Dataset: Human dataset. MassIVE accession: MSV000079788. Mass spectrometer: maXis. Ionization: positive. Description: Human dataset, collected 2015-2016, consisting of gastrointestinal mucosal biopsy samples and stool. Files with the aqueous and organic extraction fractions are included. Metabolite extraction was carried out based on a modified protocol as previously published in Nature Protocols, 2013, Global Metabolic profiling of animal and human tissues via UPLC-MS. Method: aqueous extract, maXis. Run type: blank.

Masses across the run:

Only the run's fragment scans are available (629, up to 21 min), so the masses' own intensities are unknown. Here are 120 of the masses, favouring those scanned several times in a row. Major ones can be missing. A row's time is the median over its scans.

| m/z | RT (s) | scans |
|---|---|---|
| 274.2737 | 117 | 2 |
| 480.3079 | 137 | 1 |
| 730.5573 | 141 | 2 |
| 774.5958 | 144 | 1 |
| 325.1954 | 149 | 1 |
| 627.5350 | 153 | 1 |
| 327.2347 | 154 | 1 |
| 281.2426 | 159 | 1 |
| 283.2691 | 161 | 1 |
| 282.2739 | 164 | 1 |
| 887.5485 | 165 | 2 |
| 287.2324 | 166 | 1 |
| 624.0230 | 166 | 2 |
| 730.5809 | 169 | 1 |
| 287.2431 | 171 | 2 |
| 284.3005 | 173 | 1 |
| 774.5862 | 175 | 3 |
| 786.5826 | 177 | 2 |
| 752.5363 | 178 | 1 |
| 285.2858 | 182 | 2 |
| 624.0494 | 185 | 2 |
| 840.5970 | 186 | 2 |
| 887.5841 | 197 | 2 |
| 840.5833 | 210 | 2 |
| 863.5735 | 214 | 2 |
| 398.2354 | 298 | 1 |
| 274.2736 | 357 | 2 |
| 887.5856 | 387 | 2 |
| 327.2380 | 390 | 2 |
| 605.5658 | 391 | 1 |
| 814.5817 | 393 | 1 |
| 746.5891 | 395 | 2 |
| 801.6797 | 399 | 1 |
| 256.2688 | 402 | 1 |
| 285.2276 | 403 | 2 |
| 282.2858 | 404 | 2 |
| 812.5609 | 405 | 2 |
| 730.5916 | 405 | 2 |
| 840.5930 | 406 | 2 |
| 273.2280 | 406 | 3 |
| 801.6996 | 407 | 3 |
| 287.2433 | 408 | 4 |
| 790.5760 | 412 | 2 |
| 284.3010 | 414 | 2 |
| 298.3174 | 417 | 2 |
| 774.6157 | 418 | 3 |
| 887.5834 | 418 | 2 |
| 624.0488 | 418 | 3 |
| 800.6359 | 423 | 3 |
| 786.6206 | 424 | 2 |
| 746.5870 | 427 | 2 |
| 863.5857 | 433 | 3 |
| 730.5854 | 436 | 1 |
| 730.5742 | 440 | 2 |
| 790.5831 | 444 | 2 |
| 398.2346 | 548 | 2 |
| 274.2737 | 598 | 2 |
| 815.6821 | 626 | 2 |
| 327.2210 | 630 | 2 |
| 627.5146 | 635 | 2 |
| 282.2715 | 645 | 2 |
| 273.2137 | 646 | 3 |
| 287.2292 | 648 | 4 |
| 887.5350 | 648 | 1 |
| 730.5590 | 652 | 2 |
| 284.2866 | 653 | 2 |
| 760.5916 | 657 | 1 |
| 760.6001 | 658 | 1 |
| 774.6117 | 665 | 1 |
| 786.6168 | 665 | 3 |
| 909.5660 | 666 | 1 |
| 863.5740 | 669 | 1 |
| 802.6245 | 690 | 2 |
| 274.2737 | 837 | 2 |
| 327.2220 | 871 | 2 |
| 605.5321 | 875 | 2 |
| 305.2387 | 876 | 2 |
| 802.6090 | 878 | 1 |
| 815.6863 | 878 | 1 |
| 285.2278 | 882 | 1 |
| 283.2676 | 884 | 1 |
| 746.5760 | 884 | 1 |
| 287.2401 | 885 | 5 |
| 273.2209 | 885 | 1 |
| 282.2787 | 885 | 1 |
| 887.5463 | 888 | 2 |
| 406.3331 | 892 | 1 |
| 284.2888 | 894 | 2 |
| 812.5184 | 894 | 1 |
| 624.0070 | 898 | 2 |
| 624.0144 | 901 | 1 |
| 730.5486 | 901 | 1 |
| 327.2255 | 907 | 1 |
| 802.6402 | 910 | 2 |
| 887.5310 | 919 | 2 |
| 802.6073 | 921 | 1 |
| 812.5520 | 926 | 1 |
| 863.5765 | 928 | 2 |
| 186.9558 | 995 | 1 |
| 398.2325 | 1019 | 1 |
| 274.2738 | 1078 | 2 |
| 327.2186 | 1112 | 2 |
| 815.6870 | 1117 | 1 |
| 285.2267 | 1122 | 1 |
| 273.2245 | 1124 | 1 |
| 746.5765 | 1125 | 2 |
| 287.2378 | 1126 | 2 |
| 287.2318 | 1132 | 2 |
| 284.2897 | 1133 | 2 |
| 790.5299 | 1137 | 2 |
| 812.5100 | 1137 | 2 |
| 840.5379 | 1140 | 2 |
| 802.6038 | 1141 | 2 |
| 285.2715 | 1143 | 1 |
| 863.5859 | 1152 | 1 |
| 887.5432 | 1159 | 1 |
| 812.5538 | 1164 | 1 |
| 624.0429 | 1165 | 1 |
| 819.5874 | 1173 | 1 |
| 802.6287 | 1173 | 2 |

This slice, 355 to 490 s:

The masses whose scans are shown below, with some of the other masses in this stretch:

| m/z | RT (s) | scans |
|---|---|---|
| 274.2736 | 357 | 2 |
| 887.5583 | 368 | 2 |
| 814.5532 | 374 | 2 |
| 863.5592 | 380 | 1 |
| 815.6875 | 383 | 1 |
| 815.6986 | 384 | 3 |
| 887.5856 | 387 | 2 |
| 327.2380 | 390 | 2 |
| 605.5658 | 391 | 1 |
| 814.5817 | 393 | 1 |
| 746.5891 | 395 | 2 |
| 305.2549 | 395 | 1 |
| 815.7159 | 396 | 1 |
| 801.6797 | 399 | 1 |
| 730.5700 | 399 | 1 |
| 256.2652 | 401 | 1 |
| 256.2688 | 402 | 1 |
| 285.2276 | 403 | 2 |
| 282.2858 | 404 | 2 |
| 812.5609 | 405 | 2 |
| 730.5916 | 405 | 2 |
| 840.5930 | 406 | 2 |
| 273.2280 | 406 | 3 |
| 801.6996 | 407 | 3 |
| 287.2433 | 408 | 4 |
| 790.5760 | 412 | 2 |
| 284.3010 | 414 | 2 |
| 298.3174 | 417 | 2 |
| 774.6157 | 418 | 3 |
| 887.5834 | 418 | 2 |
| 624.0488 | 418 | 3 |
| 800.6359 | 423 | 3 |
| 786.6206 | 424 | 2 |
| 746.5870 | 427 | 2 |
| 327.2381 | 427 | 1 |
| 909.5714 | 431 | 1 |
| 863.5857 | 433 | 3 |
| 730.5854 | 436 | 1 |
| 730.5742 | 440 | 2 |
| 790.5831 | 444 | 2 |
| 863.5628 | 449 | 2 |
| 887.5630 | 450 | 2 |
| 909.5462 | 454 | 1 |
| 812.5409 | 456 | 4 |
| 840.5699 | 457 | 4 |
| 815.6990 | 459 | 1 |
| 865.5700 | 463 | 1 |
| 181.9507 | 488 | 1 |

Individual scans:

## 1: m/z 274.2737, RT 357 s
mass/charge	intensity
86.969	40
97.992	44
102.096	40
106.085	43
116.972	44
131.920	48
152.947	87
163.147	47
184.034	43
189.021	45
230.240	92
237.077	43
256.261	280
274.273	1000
Best ion formula, uncertain: C16H36NO2+.

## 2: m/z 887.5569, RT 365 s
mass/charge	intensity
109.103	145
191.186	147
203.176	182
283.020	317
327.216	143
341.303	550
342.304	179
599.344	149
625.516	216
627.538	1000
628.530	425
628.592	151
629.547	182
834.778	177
Best ion formula, uncertain: C45H85NaO13P+. A better scan would help confirm this. (p = 0.70)

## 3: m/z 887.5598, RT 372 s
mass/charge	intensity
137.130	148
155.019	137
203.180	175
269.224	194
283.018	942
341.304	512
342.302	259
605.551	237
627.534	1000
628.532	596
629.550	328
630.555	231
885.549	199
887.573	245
Ion C45H85NaO13P+, likely [M+Na]+ of C45H85O13P; structure open. (p = 0.74) Class: Glycerophospholipids.

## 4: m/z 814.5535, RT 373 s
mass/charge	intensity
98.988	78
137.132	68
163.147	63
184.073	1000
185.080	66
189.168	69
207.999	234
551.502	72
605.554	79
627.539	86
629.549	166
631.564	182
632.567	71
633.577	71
Likely the lipid PS 38:3 (C44H80NO10P, [M+H]+). (p = 0.74)

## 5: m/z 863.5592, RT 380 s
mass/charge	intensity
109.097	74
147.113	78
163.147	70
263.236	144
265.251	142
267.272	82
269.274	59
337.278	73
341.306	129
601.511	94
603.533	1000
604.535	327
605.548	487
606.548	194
Ion C45H84O13P+, likely [M+H]+ of C45H83O13P; structure open. (p = 0.74)

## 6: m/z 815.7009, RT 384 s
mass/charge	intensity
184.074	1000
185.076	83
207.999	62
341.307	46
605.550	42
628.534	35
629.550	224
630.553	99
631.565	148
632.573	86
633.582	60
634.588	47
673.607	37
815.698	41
Fragments are those of a sphingomyelin. Mass fits SM 42:1;O2, C47H95N2O6P, as [M+H]+.

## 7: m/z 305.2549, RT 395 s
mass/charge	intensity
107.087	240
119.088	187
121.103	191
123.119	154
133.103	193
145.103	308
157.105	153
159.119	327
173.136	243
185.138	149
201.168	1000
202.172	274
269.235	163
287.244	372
Losses from the precursor: H2O to 287.244, 2 H2O to 269.235.

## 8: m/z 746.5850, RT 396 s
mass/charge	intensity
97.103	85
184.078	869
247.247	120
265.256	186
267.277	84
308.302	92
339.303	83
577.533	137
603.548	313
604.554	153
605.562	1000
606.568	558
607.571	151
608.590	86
Losses from the precursor: C2H8NO4P to 605.562.

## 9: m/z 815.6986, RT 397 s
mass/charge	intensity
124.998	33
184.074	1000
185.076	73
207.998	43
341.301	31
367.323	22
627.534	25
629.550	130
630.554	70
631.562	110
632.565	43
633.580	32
Fragments are those of a sphingomyelin. Mass fits SM 42:1;O2, C47H95N2O6P, as [M+H]+. Sum composition; the individual chains are not resolved.

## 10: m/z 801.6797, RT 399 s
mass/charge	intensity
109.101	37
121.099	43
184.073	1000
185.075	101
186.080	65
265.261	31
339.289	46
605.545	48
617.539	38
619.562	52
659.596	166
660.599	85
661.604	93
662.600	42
Level 3: SM 41:1;O2 | C46H93N2O6P | [M+H]+. Only the total of carbons and double bonds is known.

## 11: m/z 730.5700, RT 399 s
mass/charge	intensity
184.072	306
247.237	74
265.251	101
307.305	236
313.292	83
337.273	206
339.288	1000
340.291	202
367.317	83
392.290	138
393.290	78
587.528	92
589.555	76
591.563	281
Best ion formula, uncertain: C41H81NO7P+. (p = 0.90) Class: Glycerophospholipids.

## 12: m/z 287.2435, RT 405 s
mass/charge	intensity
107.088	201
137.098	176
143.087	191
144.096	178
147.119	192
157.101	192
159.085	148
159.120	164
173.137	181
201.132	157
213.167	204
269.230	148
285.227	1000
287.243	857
Ranked ion formulas (unconfirmed): C14H31N4O2+, score 0.20.

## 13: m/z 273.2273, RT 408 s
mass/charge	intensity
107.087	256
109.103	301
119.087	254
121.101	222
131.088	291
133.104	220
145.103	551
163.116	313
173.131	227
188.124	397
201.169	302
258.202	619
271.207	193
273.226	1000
Unassigned.

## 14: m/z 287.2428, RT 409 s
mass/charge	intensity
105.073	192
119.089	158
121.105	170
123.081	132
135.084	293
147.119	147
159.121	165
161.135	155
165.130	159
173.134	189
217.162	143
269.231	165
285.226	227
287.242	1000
Losses from the precursor: H2O to 269.231.

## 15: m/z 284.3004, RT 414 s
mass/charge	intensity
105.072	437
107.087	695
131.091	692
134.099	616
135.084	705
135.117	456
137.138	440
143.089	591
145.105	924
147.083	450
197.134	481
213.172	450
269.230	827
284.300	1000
Unassigned.

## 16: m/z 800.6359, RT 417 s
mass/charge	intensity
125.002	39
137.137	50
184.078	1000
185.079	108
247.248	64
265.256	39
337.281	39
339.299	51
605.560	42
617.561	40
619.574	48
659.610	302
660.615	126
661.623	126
Best ion formula, uncertain: C49H86NO7+. Some main peaks are unassigned, so the spectrum may be mixed.

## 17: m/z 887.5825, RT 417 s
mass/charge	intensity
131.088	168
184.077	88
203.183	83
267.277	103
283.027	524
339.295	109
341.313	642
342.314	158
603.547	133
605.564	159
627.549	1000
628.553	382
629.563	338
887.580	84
Unknown.

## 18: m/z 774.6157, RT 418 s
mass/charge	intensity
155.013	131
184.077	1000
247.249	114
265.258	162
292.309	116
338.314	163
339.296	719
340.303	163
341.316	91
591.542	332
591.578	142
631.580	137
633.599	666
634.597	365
Losses from the precursor: C2H8NO4P to 633.599.

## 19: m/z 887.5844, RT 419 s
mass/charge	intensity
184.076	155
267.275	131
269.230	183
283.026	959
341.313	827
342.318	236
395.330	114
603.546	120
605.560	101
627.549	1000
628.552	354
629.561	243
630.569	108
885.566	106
No confident match or formula.

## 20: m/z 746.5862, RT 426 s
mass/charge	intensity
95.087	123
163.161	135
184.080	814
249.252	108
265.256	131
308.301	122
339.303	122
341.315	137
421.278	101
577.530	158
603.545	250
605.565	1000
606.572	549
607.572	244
Losses from the precursor: C2H8NO4P to 605.565.

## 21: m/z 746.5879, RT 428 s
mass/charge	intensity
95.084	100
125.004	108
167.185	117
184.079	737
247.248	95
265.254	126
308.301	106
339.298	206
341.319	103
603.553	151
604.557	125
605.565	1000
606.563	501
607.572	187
Losses from the precursor: C2H8NO4P to 605.565.

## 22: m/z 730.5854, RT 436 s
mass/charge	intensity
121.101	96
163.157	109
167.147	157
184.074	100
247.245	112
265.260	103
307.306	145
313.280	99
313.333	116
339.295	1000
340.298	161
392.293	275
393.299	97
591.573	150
By mass alone: 121.101 C9H13+.

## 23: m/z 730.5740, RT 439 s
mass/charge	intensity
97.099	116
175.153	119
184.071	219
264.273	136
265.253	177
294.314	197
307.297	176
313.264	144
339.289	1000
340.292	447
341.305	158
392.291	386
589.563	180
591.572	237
Composition C41H81NO7P+; not identified further. (p = 0.98)

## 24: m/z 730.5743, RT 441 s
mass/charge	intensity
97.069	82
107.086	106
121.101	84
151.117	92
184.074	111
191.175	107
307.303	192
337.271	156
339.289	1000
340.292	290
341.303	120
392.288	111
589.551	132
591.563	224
Composition C41H81NO7P+; not identified further. (p = 0.97)

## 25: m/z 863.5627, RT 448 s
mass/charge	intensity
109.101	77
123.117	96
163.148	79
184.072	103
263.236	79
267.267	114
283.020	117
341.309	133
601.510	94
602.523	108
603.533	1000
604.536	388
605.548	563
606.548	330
Assigned ions: 605.548 C39H73O4+, 603.533 C39H71O4+, 283.020 C8H12O9P+, 267.267 C18H35O+, 163.148 C12H19+, 123.117 C9H15+. Ion C45H84O13P+, likely [M+H]+ of C45H83O13P; structure open. (p = 0.74) Class: Glycerophospholipids.

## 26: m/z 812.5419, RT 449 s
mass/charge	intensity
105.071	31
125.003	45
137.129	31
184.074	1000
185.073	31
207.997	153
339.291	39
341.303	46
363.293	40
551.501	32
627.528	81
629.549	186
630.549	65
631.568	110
Ion C44H79NO10P+, likely [M+H]+ of C44H78NO10P; structure open. (p = 0.95) Class: Glycerophospholipids.

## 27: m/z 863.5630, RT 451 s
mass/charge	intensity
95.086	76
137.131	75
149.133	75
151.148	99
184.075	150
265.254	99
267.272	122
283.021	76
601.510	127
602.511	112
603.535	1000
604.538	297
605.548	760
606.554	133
Likely the lipid PI 36:2 (C45H83O13P, [M+H]+). (p = 0.74)

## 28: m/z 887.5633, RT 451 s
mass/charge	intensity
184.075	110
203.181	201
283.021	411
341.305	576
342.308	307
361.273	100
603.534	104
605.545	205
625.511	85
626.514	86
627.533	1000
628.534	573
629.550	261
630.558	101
Best ion formula, uncertain: C47H84O13P+. A better scan would help confirm this. (p = 0.72)

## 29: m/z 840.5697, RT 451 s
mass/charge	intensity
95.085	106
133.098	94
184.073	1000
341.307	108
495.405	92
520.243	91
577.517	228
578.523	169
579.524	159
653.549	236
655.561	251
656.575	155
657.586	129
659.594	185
Fragment formulas: 577.517 C37H69O4+, 184.073 C5H15NO4P+. Likely the lipid PS 40:4 (C46H82NO10P, [M+H]+). (p = 0.75)

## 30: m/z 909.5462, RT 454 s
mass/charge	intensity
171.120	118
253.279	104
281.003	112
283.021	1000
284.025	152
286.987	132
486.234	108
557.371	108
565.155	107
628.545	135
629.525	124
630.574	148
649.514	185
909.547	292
Ion C47H83NaO13P+, likely [M+Na]+ of C47H83O13P; structure open. (p = 0.74) Class: Glycerophospholipids.

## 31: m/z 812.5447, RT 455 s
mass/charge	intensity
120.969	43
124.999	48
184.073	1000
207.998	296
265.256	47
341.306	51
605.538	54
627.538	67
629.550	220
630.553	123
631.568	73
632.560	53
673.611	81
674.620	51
Ion C44H79NO10P+, likely [M+H]+ of C44H78NO10P; structure open. (p = 0.81)

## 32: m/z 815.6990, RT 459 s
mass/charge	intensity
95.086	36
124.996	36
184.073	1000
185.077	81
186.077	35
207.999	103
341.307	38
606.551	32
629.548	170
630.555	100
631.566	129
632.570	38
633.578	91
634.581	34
SM 42:1;O2, C47H95N2O6P, [M+H]+; sphingomyelin by its class-specific fragments.

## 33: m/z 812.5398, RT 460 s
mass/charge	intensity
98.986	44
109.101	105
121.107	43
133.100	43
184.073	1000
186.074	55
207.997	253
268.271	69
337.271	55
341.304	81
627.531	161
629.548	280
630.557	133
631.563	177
Ion C44H79NO10P+, likely [M+H]+ of C44H78NO10P; structure open. (p = 0.89) Class: Glycerophospholipids.

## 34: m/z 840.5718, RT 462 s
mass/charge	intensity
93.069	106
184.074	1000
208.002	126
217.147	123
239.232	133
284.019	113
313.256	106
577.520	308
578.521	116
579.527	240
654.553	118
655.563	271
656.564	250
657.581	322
Fragments: 657.581 C43H77O4+, 655.563 C43H75O4+, 654.553 C39H77NO4P+, 577.520 C37H69O4+. Likely the lipid PS 40:4 (C46H82NO10P, [M+H]+). (p = 0.74)

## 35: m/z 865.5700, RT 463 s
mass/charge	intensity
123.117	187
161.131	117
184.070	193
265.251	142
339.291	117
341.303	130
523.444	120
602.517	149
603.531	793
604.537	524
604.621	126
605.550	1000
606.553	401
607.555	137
By mass alone: 123.117 C9H15+.

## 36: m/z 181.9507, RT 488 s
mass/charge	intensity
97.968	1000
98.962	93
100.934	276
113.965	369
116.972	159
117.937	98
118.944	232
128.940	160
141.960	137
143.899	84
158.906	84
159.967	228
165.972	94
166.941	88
Reads as inorganic or metal-containing ion. (p = 0.80)

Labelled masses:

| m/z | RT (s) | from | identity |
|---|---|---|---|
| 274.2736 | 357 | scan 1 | tentatively C16H36NO2+ |
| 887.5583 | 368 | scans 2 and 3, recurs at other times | probably C45H85O13P [M+Na]+ (perhaps background, or a peak's tail) |
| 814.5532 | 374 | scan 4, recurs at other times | likely PS 38:3, C44H80NO10P [M+H]+ (perhaps background, or a peak's tail) |
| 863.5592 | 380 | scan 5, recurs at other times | probably C45H83O13P [M+H]+ (perhaps background, or a peak's tail) |
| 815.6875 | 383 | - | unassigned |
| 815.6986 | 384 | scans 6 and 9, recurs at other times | SM 42:1;O2, C47H95N2O6P [M+H]+ (perhaps background, or a peak's tail) |
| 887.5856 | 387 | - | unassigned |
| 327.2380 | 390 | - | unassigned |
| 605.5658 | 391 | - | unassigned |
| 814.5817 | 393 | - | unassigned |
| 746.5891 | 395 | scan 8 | unassigned |
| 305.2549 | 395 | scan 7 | unassigned |
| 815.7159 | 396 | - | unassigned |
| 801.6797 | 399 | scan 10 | SM 41:1;O2, C46H93N2O6P [M+H]+ |
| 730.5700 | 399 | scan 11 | tentatively C41H81NO7P+ |
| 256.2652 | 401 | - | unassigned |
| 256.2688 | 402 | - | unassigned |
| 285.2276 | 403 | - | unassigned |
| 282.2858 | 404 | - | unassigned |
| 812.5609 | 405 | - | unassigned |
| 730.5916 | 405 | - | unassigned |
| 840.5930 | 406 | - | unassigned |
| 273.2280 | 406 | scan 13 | unassigned |
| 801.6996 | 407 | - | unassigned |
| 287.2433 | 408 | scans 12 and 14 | unassigned |
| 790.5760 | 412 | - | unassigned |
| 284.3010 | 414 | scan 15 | unassigned |
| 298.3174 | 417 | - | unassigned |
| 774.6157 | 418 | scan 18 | unassigned |
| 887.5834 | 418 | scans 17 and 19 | unassigned |
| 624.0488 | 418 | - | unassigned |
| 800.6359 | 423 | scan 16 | tentatively C49H86NO7+ (the spectrum may be mixed) |
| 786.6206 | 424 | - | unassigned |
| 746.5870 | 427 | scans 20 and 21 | unassigned |
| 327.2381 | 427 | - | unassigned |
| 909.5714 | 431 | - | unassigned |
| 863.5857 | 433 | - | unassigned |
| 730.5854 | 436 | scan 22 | unassigned |
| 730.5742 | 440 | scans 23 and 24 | C41H81NO7P+ |
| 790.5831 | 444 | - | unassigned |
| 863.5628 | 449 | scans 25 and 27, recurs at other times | likely PI 36:2, C45H83O13P [M+H]+ (perhaps background, or a peak's tail) |
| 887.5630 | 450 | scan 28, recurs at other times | tentatively C47H84O13P+ (perhaps background, or a peak's tail) |
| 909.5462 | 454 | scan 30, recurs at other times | probably C47H83O13P [M+Na]+ (perhaps background, or a peak's tail) |
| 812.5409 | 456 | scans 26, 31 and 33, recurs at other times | probably C44H78NO10P [M+H]+ (perhaps background, or a peak's tail) |
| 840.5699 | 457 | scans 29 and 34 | likely PS 40:4, C46H82NO10P [M+H]+ |
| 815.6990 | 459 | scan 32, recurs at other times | SM 42:1;O2, C47H95N2O6P [M+H]+ (perhaps background, or a peak's tail) |
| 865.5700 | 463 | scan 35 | unassigned |
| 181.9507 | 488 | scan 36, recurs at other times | probably an inorganic or metal-containing ion (perhaps background, or a peak's tail) |